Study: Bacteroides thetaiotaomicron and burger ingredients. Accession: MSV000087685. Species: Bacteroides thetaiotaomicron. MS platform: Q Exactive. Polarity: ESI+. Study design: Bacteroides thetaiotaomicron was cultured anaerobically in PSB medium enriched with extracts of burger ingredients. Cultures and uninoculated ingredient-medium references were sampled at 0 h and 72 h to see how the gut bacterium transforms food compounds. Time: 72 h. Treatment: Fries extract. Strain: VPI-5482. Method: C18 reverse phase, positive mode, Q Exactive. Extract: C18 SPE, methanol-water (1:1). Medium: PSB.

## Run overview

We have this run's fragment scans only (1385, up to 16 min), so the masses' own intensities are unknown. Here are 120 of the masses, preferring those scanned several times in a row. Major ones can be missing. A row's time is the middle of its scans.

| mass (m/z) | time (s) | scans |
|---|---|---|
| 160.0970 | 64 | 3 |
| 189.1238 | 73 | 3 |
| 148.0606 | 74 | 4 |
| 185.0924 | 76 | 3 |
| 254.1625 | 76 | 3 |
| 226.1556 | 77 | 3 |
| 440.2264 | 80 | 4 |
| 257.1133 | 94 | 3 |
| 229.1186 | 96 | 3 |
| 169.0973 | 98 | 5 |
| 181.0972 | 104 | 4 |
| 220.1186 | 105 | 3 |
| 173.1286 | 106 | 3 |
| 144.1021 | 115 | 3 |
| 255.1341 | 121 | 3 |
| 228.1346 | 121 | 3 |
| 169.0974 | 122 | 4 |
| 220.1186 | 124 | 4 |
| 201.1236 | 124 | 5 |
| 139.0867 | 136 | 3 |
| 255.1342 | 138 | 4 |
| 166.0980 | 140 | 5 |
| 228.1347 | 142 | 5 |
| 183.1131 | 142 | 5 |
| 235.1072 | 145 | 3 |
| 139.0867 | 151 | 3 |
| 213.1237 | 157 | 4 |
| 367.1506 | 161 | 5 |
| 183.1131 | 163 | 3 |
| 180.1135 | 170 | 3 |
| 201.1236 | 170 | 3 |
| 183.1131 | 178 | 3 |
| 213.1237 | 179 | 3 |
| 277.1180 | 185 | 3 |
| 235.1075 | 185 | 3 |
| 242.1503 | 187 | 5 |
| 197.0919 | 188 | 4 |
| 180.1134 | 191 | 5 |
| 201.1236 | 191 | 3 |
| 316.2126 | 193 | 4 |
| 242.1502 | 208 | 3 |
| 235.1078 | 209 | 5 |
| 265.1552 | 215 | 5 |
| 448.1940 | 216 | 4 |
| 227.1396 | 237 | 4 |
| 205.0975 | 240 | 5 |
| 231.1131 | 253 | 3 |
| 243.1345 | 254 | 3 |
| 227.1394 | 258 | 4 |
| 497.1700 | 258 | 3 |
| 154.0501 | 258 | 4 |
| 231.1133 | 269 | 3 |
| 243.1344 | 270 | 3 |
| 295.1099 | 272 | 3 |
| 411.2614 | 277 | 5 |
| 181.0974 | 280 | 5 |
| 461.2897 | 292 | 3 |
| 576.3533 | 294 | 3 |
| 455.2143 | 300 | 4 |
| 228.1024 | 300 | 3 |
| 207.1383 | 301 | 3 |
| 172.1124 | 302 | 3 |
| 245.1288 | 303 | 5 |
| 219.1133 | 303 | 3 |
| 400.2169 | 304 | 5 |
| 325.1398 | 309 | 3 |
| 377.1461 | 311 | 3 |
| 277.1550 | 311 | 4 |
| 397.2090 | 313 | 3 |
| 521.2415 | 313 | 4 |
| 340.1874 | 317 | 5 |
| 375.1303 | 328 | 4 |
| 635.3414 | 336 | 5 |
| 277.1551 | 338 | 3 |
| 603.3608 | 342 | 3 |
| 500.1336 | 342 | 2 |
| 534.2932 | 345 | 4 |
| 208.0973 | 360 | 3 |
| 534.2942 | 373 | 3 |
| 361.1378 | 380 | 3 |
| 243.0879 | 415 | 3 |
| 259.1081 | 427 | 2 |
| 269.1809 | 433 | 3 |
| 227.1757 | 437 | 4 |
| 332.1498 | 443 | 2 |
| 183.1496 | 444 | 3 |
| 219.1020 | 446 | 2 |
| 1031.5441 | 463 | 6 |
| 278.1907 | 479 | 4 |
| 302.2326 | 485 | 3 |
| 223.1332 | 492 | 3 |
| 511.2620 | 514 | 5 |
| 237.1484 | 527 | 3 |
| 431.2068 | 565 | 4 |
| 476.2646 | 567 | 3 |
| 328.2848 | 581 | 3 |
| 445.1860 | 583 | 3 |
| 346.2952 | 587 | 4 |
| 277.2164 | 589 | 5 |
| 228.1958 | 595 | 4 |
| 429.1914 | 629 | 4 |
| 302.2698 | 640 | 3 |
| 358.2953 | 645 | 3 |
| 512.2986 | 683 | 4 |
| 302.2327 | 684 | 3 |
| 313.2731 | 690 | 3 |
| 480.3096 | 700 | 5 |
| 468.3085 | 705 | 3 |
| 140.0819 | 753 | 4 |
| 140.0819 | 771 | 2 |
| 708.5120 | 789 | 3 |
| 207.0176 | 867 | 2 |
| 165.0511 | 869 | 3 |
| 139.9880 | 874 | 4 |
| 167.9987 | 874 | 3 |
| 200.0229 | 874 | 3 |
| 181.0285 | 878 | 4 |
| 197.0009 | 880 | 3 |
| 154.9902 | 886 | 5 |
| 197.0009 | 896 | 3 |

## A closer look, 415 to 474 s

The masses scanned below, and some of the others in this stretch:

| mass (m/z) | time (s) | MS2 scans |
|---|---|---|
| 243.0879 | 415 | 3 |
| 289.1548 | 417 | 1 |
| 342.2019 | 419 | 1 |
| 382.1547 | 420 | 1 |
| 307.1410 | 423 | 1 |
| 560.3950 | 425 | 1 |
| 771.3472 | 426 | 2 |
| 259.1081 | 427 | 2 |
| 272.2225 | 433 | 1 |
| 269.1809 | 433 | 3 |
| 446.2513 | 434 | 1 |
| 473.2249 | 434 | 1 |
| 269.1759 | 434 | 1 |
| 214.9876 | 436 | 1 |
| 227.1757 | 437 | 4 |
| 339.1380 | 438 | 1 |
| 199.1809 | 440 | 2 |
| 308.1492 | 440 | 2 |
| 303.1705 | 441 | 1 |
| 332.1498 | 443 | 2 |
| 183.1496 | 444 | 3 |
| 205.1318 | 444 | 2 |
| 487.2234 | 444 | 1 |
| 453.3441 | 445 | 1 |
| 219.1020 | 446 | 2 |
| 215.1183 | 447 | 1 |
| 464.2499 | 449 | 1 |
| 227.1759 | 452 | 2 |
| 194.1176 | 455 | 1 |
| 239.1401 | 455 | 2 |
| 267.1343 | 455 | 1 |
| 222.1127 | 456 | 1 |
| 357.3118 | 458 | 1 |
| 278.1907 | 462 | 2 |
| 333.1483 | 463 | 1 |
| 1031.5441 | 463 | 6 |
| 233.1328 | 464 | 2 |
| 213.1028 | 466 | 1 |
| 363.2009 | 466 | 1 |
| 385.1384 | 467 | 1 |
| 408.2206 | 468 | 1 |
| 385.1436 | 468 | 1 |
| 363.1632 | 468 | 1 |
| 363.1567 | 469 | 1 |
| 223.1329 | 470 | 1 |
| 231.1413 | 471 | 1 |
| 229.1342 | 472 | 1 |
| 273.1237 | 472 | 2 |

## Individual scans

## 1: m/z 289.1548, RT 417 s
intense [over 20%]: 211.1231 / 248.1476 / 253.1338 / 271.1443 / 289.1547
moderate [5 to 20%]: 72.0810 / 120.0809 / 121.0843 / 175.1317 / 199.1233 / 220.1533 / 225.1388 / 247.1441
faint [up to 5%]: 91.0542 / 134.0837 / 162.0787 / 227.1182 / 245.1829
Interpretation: Likely formula C16H20N2O3 ([M+H]+, ion C16H21N2O3+).
Annotated peaks: 72.0810: C4H10N+; 91.0542: C7H7+; 120.0809: C8H10N+; 199.1233: C13H15N2+ loss of C3H6O3; 211.1231: C14H15N2+ loss of C2H6O3; 225.1388: C15H17N2+ loss of CH2O2 + H2O; 227.1182: C14H15N2O+ loss of C2H6O2; 247.1441: C14H19N2O2+ loss of C2H2O; 253.1338: C16H17N2O+ loss of 2 H2O; 271.1443: C16H19N2O2+ loss of H2O; 289.1547: C16H21N2O3+ precursor
Ranked candidates for C16H20N2O3 [M+H]+: OCC(O)C(O)Cc1cnc(CCc2ccccc2)cn1 (in silico), p=0.14; OC1Cn2cc(CCCc3ccccc3)nc2C(O)C1O, p=0.08; OCC1C(O)C(O)Cc2nc(CCc3ccccc3)cn21, p=0.03; something else, p=0.75

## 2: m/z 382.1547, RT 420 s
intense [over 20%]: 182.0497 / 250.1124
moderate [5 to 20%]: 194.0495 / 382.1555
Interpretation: [M+H]+ of C16H23N5O4S, probably CSc1nc(NCC=C(C)C)c2ncn(C3OC(CO)C(O)C3O)c2n1.
Annotated peaks: 182.0497: C6H8N5S+; 194.0495: C7H8N5S+; 250.1124: C11H16N5S+ (piece *n1cnc2c(NCC=C(C)C)nc(SC)nc21); 382.1555: C16H24N5O4S+ precursor
Ranked candidates for C16H23N5O4S [M+H]+: CSc1nc(NCC=C(C)C)c2ncn(C3OC(CO)C(O)C3O)c2n1, p=0.74; something else, p=0.26

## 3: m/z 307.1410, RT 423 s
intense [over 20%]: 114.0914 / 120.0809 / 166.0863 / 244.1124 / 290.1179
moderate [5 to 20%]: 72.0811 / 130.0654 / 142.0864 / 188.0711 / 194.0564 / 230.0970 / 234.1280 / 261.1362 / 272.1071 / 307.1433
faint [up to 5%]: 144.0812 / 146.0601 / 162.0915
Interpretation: Small ions: 142.0864 C7H12NO2+, 130.0654 C9H8N+, 120.0809 C8H10N+, 114.0914 C6H12NO+, 72.0811 C4H10N+.

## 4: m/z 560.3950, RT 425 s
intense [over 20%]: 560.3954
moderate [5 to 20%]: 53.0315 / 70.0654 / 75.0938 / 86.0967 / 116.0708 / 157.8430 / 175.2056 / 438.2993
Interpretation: Tentative composition C33H54NO6+. This ion alone may not settle the call.
Annotated peaks: 70.0654: C4H8N+; 86.0967: C5H12N+; 116.0708: C5H10NO2+; 438.2993: C25H42O6+•; 560.3954: C33H54NO6+ precursor

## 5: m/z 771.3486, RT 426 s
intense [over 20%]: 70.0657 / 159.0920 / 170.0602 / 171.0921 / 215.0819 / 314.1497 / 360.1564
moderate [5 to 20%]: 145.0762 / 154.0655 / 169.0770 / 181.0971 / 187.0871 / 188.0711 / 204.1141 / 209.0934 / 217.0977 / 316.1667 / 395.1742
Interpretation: Small ions: 171.0921 C11H11N2+, 159.0920 C10H11N2+, 145.0762 C9H9N2+, 70.0657 C4H8N+.

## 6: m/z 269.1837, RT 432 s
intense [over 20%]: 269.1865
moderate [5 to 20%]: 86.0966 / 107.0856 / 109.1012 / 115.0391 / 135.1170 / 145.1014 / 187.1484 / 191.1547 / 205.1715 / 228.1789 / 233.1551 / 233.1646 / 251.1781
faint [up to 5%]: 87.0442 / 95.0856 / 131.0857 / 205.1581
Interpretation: Small ions: 87.0442 C4H7O2+, 86.0966 C5H12N+.

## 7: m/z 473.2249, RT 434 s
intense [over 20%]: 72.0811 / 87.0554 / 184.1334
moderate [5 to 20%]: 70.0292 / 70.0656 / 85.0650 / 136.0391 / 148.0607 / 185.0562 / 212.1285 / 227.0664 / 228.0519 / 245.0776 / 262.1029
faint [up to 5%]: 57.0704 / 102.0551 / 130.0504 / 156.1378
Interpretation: Tentative composition C20H33N4O9+. The call may need more than this one scan.
Annotated peaks: 57.0704: C4H9+; 70.0292: C3H4NO+; 70.0656: C4H8N+; 72.0811: C4H10N+; 85.0650: C5H9O+; 87.0554: C3H7N2O+; 102.0551: C4H8NO2+; 130.0504: C5H8NO3+; 136.0391: C7H6NO2+; 148.0607: C5H10NO4+; 156.1378: C9H18NO+; 184.1334: C10H18NO2+; 185.0562: C7H9N2O4+; 212.1285: C11H18NO3+; 227.0664: C9H11N2O5+; 245.0776: C9H13N2O6+; 262.1029: C9H16N3O6+

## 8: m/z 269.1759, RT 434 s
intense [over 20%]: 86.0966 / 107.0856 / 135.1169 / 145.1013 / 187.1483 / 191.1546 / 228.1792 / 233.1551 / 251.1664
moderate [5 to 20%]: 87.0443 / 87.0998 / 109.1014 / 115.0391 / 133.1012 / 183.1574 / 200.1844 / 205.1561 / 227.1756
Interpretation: Neutral losses: H2O to 251.1664, 2 H2O to 233.1551. Small ions: 135.1169 C10H15+, 133.1012 C10H13+, 115.0391 C5H7O3+, 109.1014 C8H13+, 107.0856 C8H11+, 87.0443 C4H7O2+, 86.0966 C5H12N+.

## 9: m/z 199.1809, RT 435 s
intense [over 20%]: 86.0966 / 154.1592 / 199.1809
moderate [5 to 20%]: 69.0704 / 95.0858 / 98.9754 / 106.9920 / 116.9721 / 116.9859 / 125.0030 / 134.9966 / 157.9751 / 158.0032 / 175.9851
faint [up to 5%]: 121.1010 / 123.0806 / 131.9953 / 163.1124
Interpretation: Tentative composition C11H23N2O+. May be an in-source fragment.
Annotated peaks: 69.0704: C5H9+; 86.0966: C5H12N+; 95.0858: C7H11+; 154.1592: C10H20N+ loss of CH3NO; 199.1809: C11H23N2O+ precursor

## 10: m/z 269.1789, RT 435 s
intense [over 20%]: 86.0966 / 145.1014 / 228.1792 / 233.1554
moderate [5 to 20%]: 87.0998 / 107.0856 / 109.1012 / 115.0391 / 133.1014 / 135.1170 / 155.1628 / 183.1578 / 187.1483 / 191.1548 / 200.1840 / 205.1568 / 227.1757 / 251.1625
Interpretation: Small ions: 135.1170 C10H15+, 133.1014 C10H13+, 109.1012 C8H13+, 107.0856 C8H11+, 86.0966 C5H12N+.

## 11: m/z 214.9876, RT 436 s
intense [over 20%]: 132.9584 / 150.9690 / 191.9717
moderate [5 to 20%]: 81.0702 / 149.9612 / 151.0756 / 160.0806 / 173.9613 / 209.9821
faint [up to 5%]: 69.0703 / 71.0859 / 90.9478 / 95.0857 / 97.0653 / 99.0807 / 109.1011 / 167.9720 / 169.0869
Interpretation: Likely inorganic or metal-containing ion.

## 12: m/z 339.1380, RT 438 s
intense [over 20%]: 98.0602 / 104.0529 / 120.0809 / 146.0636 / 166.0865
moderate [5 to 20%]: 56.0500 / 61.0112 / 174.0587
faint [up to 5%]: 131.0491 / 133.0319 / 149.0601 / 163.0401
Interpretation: [M+H]+ of C16H22N2O4S; probably N-acetyl-methionyl-phenylalanine, CSCCC(NC(C)=O)C(=O)NC(Cc1ccccc1)C(=O)O or a near isomer.
Annotated peaks: 56.0500: C3H6N+; 61.0112: C2H5S+; 98.0602: C5H8NO+; 104.0529: C4H10NS+; 120.0809: C8H10N+; 146.0636: C6H12NOS+; 166.0865: C9H12NO2+; 174.0587: C7H12NO2S+

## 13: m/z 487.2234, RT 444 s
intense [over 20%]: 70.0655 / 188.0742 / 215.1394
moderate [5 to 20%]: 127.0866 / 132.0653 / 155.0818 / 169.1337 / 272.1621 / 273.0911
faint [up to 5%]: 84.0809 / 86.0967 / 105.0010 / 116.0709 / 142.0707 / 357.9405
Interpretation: Small ions: 169.1337 C9H17N2O+, 155.0818 C7H11N2O2+, 132.0653 C5H10NO3+, 127.0866 C6H11N2O+, 70.0655 C4H8N+. Tentative formulas, best first: C21H35N4O7S+ 0.10.

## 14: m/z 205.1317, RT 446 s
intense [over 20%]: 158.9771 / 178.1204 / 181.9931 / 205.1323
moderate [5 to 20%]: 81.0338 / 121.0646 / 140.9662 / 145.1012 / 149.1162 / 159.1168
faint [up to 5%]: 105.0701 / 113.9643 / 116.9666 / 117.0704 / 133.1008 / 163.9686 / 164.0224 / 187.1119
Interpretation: Ion formula C10H18N2NaO+; adduct and structure open. This ion alone may not settle the call.

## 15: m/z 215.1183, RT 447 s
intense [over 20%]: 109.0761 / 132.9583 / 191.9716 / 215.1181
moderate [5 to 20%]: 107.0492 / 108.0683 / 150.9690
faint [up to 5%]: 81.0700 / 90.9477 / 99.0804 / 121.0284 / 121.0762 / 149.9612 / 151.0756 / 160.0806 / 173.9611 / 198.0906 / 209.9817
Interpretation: Likely formula C13H14N2O ([M+H]+, ion C13H15N2O+).

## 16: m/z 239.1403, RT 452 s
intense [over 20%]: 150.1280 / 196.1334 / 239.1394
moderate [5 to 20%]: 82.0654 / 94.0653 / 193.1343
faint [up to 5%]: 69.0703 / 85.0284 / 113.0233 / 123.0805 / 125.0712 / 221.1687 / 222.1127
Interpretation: Neutral losses: HNCO to 196.1334. Tentative formulas, best first: C12H19N2O3+ 0.78. Top candidate: [M+H]+ of C12H18N2O3. Under C12H19N2O3+: assigned product ions: 196.1334 C11H18NO2+, 193.1343 C11H17N2O+, 150.1280 C10H16N+, 125.0712 C6H9N2O+, 94.0653 C6H8N+, 82.0654 C5H8N+, 69.0703 C5H9+.

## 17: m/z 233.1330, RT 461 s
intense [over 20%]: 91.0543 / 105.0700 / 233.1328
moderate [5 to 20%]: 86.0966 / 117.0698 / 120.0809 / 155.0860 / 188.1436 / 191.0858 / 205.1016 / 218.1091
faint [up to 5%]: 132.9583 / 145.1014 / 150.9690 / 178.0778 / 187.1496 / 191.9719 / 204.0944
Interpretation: Neutral losses: C2H4 to 205.1016, C3H6 to 191.0858, C6H6 to 155.0860. Small ions: 155.0860 C12H11+, 86.0966 C5H12N+.

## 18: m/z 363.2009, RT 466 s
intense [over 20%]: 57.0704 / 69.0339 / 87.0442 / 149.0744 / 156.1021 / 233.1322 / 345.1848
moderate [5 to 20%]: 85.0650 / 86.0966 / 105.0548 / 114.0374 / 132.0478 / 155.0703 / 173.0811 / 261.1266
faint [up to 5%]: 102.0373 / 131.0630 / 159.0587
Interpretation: Small ions: 156.1021 C8H14NO2+, 155.0703 C8H11O3+, 105.0548 C4H9O3+, 87.0442 C4H7O2+, 86.0966 C5H12N+, 85.0650 C5H9O+, 69.0339 C4H5O+, 57.0704 C4H9+.

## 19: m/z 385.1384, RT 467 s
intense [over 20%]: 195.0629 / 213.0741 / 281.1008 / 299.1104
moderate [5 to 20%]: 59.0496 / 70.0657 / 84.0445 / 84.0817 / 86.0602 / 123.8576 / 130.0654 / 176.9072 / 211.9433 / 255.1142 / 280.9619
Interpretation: Small ions: 130.0654 C9H8N+, 86.0602 C4H8NO+, 84.0445 C4H6NO+, 70.0657 C4H8N+, 59.0496 C3H7O+.

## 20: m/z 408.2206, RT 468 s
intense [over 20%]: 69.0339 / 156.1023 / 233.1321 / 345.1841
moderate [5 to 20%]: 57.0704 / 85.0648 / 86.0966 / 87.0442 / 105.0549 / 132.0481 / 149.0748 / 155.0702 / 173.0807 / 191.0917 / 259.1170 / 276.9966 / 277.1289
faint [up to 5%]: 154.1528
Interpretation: Small ions: 156.1023 C8H14NO2+, 105.0549 C4H9O3+, 87.0442 C4H7O2+, 86.0966 C5H12N+, 85.0648 C5H9O+, 69.0339 C4H5O+, 57.0704 C4H9+.

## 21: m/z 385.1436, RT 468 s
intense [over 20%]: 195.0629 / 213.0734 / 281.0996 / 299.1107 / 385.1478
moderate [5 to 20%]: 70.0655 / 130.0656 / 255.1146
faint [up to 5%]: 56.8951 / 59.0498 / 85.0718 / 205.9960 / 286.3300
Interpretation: Small ions: 130.0656 C9H8N+, 70.0655 C4H8N+, 59.0498 C3H7O+.

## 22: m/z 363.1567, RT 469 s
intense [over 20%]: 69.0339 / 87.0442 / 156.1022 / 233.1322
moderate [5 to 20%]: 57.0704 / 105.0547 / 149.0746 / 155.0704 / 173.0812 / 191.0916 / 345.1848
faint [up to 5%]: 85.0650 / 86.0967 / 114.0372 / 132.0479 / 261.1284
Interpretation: Small ions: 156.1022 C8H14NO2+, 155.0704 C8H11O3+, 105.0547 C4H9O3+, 87.0442 C4H7O2+, 69.0339 C4H5O+, 57.0704 C4H9+.

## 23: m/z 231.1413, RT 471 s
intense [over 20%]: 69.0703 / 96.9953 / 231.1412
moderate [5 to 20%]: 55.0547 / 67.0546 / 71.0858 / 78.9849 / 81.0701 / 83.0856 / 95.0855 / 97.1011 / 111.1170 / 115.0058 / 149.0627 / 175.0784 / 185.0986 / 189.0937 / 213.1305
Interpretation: Tentative composition C12H23O2S+. The call may need more than this one scan.

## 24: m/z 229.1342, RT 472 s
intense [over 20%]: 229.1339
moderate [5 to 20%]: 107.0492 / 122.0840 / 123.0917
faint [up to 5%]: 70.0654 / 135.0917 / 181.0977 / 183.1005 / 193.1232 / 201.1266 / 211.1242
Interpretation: Likely formula C14H16N2O ([M+H]+, ion C14H17N2O+).
Annotated peaks: 70.0654: C4H8N+; 107.0492: C7H7O+; 122.0840: C7H10N2+•; 123.0917: C7H11N2+; 135.0917: C8H11N2+ loss of C6H6O; 211.1242: C14H15N2+ loss of H2O; 229.1339: C14H17N2O+ precursor
Ranked candidates for C14H16N2O [M+H]+: 2-(3,6-dimethylpyrazin-2-yl)-1-phenylethanol, Cc1cnc(C)c(CC(O)c2ccccc2)n1, p=0.11; something else, p=0.89

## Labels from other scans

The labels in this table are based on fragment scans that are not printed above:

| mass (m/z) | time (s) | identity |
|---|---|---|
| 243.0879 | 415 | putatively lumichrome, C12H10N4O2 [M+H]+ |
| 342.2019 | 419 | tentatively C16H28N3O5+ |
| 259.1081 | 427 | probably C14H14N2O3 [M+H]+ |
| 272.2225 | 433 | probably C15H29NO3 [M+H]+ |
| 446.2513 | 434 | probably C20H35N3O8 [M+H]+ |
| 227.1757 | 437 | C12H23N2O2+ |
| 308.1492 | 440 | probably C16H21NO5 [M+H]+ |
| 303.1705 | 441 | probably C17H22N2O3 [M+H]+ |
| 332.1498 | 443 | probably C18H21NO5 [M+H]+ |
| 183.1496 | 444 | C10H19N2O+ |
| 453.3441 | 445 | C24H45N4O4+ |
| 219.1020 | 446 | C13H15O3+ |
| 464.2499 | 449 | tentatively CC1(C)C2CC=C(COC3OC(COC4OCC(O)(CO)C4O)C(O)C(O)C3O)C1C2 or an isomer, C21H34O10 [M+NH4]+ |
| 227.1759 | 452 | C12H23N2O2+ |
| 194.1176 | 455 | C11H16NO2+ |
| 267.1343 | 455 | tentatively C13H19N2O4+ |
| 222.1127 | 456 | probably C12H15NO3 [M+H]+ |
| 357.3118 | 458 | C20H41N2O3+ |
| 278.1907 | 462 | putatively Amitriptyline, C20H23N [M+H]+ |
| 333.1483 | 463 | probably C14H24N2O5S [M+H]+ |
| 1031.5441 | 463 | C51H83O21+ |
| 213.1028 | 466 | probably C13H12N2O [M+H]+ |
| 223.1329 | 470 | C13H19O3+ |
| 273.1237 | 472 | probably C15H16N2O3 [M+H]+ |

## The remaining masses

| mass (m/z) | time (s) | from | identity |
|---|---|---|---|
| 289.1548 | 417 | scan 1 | probably C16H20N2O3 [M+H]+ |
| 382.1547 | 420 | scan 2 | likely CSc1nc(NCC=C(C)C)c2ncn(C3OC(CO)C(O)C3O)c2n1, C16H23N5O4S [M+H]+ |
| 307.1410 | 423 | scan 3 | unassigned |
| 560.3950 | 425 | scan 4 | tentatively C33H54NO6+ |
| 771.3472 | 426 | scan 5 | unassigned |
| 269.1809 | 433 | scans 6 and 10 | unassigned |
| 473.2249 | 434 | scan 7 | tentatively C20H33N4O9+ |
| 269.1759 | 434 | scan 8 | unassigned |
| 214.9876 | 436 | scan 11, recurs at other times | probably an inorganic or metal-containing ion (perhaps background, or a peak's tail) |
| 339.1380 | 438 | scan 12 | likely N-acetyl-methionyl-phenylalanine or an isomer, C16H22N2O4S [M+H]+ |
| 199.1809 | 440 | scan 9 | tentatively C11H23N2O+ |
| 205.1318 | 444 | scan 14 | probably C10H18N2NaO+ |
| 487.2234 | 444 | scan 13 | unassigned |
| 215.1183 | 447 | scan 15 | probably C13H14N2O [M+H]+ |
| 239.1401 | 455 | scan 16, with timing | probably [M+NH4]+ of the molecule that gives 222.1127 (C12H15NO3) |
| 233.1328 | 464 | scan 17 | unassigned |
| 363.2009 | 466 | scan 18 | unassigned |
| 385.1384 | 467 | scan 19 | unassigned |
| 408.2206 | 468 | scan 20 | unassigned |
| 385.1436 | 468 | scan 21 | unassigned |
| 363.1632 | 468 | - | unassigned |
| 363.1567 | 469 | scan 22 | unassigned |
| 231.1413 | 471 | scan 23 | tentatively C12H23O2S+ |
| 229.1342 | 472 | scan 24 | probably C14H16N2O [M+H]+ |

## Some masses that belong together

- At 456 s, 2 masses probably come from one molecule, C12H15NO3: 222.1127 [M+H]+ and 239.1401 [M+NH4]+.